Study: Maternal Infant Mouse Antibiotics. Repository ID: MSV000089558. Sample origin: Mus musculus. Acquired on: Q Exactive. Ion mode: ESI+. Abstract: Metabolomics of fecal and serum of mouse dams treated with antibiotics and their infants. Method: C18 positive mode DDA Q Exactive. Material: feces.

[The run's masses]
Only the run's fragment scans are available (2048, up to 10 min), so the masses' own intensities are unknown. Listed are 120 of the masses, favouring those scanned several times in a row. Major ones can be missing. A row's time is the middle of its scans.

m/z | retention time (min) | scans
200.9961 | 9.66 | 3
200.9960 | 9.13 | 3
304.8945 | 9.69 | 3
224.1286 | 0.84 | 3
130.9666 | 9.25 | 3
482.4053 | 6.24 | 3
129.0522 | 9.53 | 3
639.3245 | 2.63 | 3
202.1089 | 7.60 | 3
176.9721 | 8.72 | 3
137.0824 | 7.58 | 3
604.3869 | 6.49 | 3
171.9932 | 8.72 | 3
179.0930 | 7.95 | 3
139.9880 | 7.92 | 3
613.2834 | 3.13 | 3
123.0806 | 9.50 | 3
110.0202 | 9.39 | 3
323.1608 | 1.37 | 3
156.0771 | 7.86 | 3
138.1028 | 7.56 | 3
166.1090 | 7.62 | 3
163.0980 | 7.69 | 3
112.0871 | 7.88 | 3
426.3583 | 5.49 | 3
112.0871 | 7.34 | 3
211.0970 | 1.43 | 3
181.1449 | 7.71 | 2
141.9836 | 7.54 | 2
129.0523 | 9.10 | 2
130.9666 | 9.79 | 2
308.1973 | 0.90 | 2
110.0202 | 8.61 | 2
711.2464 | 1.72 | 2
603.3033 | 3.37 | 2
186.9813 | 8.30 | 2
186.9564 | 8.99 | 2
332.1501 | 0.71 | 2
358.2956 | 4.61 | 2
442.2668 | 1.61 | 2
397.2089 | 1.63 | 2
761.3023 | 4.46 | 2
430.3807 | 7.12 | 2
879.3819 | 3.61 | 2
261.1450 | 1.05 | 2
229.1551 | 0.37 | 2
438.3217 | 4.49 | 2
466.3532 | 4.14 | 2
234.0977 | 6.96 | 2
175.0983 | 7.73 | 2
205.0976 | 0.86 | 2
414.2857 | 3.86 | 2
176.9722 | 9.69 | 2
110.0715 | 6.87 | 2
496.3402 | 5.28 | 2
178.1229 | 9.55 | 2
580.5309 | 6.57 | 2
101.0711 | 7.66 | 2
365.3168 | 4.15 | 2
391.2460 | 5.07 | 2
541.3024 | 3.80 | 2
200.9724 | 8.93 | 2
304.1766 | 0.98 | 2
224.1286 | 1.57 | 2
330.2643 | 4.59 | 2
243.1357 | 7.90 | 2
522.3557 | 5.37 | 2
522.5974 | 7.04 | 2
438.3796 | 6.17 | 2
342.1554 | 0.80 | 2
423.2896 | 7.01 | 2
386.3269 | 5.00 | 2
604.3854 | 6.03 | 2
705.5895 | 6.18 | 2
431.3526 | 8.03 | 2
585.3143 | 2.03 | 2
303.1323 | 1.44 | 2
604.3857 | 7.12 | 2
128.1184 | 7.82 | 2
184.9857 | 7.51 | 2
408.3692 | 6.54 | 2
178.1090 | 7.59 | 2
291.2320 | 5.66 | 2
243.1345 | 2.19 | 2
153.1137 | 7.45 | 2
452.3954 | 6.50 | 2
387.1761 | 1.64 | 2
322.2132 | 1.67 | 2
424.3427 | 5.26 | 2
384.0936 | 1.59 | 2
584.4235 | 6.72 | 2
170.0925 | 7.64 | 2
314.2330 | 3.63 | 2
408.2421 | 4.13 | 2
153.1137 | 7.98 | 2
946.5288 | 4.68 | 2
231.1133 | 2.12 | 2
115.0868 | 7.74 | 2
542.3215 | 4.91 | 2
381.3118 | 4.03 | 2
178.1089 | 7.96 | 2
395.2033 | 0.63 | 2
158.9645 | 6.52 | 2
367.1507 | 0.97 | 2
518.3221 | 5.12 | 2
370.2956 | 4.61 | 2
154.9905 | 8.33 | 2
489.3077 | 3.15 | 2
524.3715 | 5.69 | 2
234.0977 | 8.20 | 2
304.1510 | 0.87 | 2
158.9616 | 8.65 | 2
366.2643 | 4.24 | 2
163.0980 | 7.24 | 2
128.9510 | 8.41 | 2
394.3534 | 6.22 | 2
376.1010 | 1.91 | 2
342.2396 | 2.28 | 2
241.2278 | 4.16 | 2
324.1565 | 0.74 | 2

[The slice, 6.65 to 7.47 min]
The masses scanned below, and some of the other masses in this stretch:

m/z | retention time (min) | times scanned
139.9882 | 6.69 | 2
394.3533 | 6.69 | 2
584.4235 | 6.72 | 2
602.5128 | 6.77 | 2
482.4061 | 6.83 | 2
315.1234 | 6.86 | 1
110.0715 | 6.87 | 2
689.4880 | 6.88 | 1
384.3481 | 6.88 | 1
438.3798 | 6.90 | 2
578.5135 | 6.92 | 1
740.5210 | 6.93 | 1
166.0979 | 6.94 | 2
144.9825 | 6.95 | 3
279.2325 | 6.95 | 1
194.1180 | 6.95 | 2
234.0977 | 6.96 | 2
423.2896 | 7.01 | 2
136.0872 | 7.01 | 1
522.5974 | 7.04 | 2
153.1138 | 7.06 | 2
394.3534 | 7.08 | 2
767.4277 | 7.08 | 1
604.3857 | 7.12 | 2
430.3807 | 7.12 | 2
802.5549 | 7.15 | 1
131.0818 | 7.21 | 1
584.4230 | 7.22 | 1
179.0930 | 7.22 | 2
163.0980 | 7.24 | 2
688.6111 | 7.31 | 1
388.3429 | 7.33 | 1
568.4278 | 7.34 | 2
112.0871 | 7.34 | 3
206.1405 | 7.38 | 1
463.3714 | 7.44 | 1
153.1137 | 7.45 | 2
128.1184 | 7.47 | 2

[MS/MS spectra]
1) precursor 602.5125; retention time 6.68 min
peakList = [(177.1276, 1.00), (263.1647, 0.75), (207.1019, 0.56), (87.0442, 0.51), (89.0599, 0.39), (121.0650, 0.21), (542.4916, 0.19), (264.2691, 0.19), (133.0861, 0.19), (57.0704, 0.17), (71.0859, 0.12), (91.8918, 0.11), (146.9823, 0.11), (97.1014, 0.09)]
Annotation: Likely formula C36H69NO4 ([M+Na]+, ion C36H69NNaO4+). This ion alone may not settle the call.
Peaks: 542.4916 = C34H65NNaO2+ loss of C2H4O2; 264.2691 = C18H34N+; 263.1647 = C16H23O3+; 207.1019 = C12H15O3+; 177.1276 = C12H17O+; 121.0650 = C8H9O+; 97.1014 = C7H13+; 87.0442 = C4H7O2+; 71.0859 = C5H11+; 57.0704 = C4H9+

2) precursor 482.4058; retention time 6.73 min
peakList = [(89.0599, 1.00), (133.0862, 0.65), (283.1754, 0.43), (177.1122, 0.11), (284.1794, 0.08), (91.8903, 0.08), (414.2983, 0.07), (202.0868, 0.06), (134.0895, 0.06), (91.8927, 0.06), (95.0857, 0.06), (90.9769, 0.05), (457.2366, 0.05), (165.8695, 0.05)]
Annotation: Likely formula C25H52O7 ([M+NH4]+, ion C25H56NO7+). Likely class: Organooxygen compounds.
Ranked candidates for C25H52O7 [M+NH4]+: 27% CCCCCCCCCCCCCOCCOCCOCCOCCOCCOCCO; 8% CCCCCCCCCCCC(C)OCCOCCOCCOCCOCCOCCO (in silico); 65% other
Peaks: 283.1754 = C12H27O7+; 95.0857 = C7H11+

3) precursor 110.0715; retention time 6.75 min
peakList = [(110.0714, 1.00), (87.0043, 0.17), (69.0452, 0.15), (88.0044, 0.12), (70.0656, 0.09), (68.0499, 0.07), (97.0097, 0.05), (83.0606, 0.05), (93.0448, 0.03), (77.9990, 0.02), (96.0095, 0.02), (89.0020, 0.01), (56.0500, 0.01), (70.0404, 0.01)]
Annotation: The ion is C5H8N3+. A better scan would help confirm this.

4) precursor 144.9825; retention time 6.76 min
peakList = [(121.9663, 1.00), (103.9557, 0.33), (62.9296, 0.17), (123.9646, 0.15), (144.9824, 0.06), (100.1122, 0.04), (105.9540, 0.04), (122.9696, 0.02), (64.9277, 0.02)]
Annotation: Likely inorganic or metal-containing ion.

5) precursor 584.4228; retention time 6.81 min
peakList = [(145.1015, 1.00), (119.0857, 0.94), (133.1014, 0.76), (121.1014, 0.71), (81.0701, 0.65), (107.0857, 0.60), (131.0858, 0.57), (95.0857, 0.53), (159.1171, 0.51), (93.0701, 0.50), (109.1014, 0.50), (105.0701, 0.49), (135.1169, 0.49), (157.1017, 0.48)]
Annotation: Small ions: 159.1171 C12H15+, 157.1017 C12H13+, 145.1015 C11H13+, 135.1169 C10H15+, 133.1014 C10H13+, 131.0858 C10H11+, 121.1014 C9H13+, 119.0857 C9H11+, 109.1014 C8H13+, 107.0857 C8H11+, 105.0701 C8H9+, 95.0857 C7H11+, 93.0701 C7H9+, 81.0701 C6H9+.

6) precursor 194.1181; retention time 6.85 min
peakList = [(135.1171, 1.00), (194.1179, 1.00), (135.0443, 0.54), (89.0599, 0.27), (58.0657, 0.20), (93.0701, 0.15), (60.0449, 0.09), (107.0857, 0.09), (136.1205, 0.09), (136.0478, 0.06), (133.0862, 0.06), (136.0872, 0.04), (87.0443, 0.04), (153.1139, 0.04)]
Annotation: Best ion formula, uncertain: C11H16NO2+.
Peaks: 194.1179 = C11H16NO2+ precursor; 135.1171 = C10H15+ loss of CHNO2; 135.0443 = C8H7O2+ loss of C3H9N; 107.0857 = C8H11+ loss of C3H5NO2; 93.0701 = C7H9+; 60.0449 = C2H6NO+; 58.0657 = C3H8N+

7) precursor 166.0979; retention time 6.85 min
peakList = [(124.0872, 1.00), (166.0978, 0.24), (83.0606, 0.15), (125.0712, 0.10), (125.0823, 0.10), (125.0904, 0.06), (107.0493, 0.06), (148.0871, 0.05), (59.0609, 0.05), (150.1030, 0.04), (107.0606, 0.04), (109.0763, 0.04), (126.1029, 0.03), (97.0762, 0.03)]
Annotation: Likely formula C8H11N3O ([M+H]+, ion C8H12N3O+).
Ranked candidates for C8H11N3O [M+H]+: 9% N-(2,5-dimethylpyrimidin-4-yl)acetamide, CC(=O)Nc1nc(C)ncc1C (in silico); 4% CC(=O)Nc1cnc(C)nc1C (in silico); 4% CC(=O)Nc1nc(C)cnc1C (in silico); 83% other
Peaks: 166.0978 = C8H12N3O+ precursor; 148.0871 = C8H10N3+ loss of H2O; 125.0712 = C6H9N2O+ loss of C2H3N; 124.0872 = C6H10N3+ loss of C2H2O; 107.0493 = C7H7O+ loss of CH5N3; 83.0606 = C4H7N2+ loss of C4H5NO; 59.0609 = C2H7N2+

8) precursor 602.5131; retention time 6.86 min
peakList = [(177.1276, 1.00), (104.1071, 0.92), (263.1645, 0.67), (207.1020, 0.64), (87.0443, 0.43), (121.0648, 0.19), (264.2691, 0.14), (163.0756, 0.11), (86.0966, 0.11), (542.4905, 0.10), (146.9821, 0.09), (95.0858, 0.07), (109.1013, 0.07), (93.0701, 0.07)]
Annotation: Small ions: 121.0648 C8H9O+, 109.1013 C8H13+, 104.1071 C5H14NO+, 95.0858 C7H11+, 93.0701 C7H9+, 87.0443 C4H7O2+, 86.0966 C5H12N+.

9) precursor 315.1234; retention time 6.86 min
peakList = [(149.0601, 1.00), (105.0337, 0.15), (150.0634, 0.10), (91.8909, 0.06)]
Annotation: Likely Diethylene glycol dibenzoate, O=C(OCCOCCOC(=O)c1ccccc1)c1ccccc1 (C18H18O5, [M+H]+).
Ranked candidates for C18H18O5 [M+H]+: 84% Diethylene glycol dibenzoate, O=C(OCCOCCOC(=O)c1ccccc1)c1ccccc1; 16% other
Peaks: 149.0601 = C9H9O2+; 105.0337 = C7H5O+ benzoyl

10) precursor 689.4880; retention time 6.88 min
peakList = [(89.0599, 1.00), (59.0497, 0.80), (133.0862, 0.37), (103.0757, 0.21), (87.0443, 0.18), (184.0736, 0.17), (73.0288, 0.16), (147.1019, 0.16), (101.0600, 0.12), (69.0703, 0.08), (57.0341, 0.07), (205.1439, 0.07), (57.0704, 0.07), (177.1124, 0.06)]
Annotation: Small ions: 147.1019 C7H15O3+, 133.0862 C6H13O3+, 103.0757 C5H11O2+, 101.0600 C5H9O2+, 89.0599 C4H9O2+, 87.0443 C4H7O2+, 73.0288 C3H5O2+, 69.0703 C5H9+, 59.0497 C3H7O+, 57.0704 C4H9+, 57.0341 C3H5O+. Ranked ion formulas (unconfirmed): C36H70N2O8P+, score 0.15.

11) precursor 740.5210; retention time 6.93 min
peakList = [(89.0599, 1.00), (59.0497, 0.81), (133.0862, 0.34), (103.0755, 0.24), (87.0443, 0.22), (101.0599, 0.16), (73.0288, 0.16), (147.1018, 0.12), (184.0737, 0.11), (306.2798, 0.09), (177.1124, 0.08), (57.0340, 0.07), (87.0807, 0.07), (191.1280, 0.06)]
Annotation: Best ion formula, uncertain: C41H75NO8P+. A better scan would help confirm this.
Peaks: 306.2798 = C20H36NO+; 191.1280 = C9H19O4+; 184.0737 = C5H15NO4P+; 147.1018 = C7H15O3+; 103.0755 = C5H11O2+; 101.0599 = C5H9O2+; 87.0807 = C5H11O+; 87.0443 = C4H7O2+; 73.0288 = C3H5O2+; 59.0497 = C3H7O+; 57.0340 = C3H5O+

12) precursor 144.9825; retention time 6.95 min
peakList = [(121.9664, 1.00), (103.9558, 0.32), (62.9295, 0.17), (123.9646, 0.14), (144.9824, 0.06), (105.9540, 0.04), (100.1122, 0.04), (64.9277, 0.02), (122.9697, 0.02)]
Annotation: Likely inorganic or metal-containing ion.

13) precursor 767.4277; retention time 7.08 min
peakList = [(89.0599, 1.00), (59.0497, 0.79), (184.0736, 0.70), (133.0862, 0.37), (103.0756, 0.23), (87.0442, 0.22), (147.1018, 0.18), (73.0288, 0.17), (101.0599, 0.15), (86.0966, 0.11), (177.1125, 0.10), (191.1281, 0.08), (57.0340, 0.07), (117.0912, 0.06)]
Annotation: Small ions: 147.1018 C7H15O3+, 133.0862 C6H13O3+, 117.0912 C6H13O2+, 103.0756 C5H11O2+, 101.0599 C5H9O2+, 89.0599 C4H9O2+, 87.0442 C4H7O2+, 86.0966 C5H12N+, 73.0288 C3H5O2+, 59.0497 C3H7O+, 57.0340 C3H5O+.

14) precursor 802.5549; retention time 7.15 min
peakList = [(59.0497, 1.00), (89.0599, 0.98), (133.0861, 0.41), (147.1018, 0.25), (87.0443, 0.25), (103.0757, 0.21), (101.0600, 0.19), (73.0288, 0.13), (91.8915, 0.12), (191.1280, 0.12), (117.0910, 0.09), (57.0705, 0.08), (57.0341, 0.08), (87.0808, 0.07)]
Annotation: Small ions: 147.1018 C7H15O3+, 133.0861 C6H13O3+, 117.0910 C6H13O2+, 103.0757 C5H11O2+, 101.0600 C5H9O2+, 89.0599 C4H9O2+, 87.0808 C5H11O+, 87.0443 C4H7O2+, 73.0288 C3H5O2+, 59.0497 C3H7O+, 57.0705 C4H9+.

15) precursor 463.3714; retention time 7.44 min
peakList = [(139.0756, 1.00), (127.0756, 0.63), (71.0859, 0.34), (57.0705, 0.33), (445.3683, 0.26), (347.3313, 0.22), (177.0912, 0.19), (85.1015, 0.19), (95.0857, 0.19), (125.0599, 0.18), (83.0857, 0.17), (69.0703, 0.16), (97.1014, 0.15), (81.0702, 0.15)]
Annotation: Small ions: 139.0756 C8H11O2+, 127.0756 C7H11O2+, 125.0599 C7H9O2+, 97.1014 C7H13+, 95.0857 C7H11+, 85.1015 C6H13+, 83.0857 C6H11+, 81.0702 C6H9+, 71.0859 C5H11+, 69.0703 C5H9+.

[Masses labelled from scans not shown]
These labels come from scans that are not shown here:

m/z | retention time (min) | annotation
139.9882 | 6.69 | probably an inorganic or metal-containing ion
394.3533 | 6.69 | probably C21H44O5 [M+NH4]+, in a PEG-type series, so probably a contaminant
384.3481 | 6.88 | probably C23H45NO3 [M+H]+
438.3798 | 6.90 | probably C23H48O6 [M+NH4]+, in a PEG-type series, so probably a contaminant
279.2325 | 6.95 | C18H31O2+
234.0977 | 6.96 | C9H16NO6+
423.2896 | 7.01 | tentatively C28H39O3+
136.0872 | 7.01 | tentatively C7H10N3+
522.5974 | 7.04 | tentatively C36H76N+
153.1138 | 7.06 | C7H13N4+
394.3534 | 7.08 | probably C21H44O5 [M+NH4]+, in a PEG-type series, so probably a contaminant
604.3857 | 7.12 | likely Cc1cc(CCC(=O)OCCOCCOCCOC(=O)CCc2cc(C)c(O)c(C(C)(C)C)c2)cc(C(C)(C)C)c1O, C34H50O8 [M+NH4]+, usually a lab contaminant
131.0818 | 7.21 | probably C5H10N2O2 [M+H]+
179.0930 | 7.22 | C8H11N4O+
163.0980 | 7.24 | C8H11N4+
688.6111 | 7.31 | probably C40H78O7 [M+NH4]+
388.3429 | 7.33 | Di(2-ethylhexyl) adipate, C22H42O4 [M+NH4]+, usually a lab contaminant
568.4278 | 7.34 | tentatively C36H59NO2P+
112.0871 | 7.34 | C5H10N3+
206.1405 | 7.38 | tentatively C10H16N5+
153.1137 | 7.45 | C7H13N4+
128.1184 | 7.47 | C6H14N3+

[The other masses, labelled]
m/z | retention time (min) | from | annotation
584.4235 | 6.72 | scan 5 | unknown
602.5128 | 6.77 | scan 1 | probably C36H69NO4 [M+Na]+
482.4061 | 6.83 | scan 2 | probably C25H52O7 [M+NH4]+, in a PEG-type series, so probably a contaminant
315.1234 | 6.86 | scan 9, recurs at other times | likely Diethylene glycol dibenzoate, C18H18O5 [M+H]+, usually a lab contaminant (perhaps background, or a peak's tail)
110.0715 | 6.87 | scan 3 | probably C5H8N3+
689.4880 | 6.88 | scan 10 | unknown
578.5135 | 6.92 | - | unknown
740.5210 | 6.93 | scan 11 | tentatively C41H75NO8P+
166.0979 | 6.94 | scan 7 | probably C8H11N3O [M+H]+
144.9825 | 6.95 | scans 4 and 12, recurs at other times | probably an inorganic or metal-containing ion (perhaps background, or a peak's tail)
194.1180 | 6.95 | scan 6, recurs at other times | tentatively C11H16NO2+ (perhaps background, or a peak's tail)
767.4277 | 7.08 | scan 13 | unknown
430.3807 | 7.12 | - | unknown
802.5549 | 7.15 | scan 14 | unknown
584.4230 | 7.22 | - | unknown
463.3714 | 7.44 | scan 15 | unknown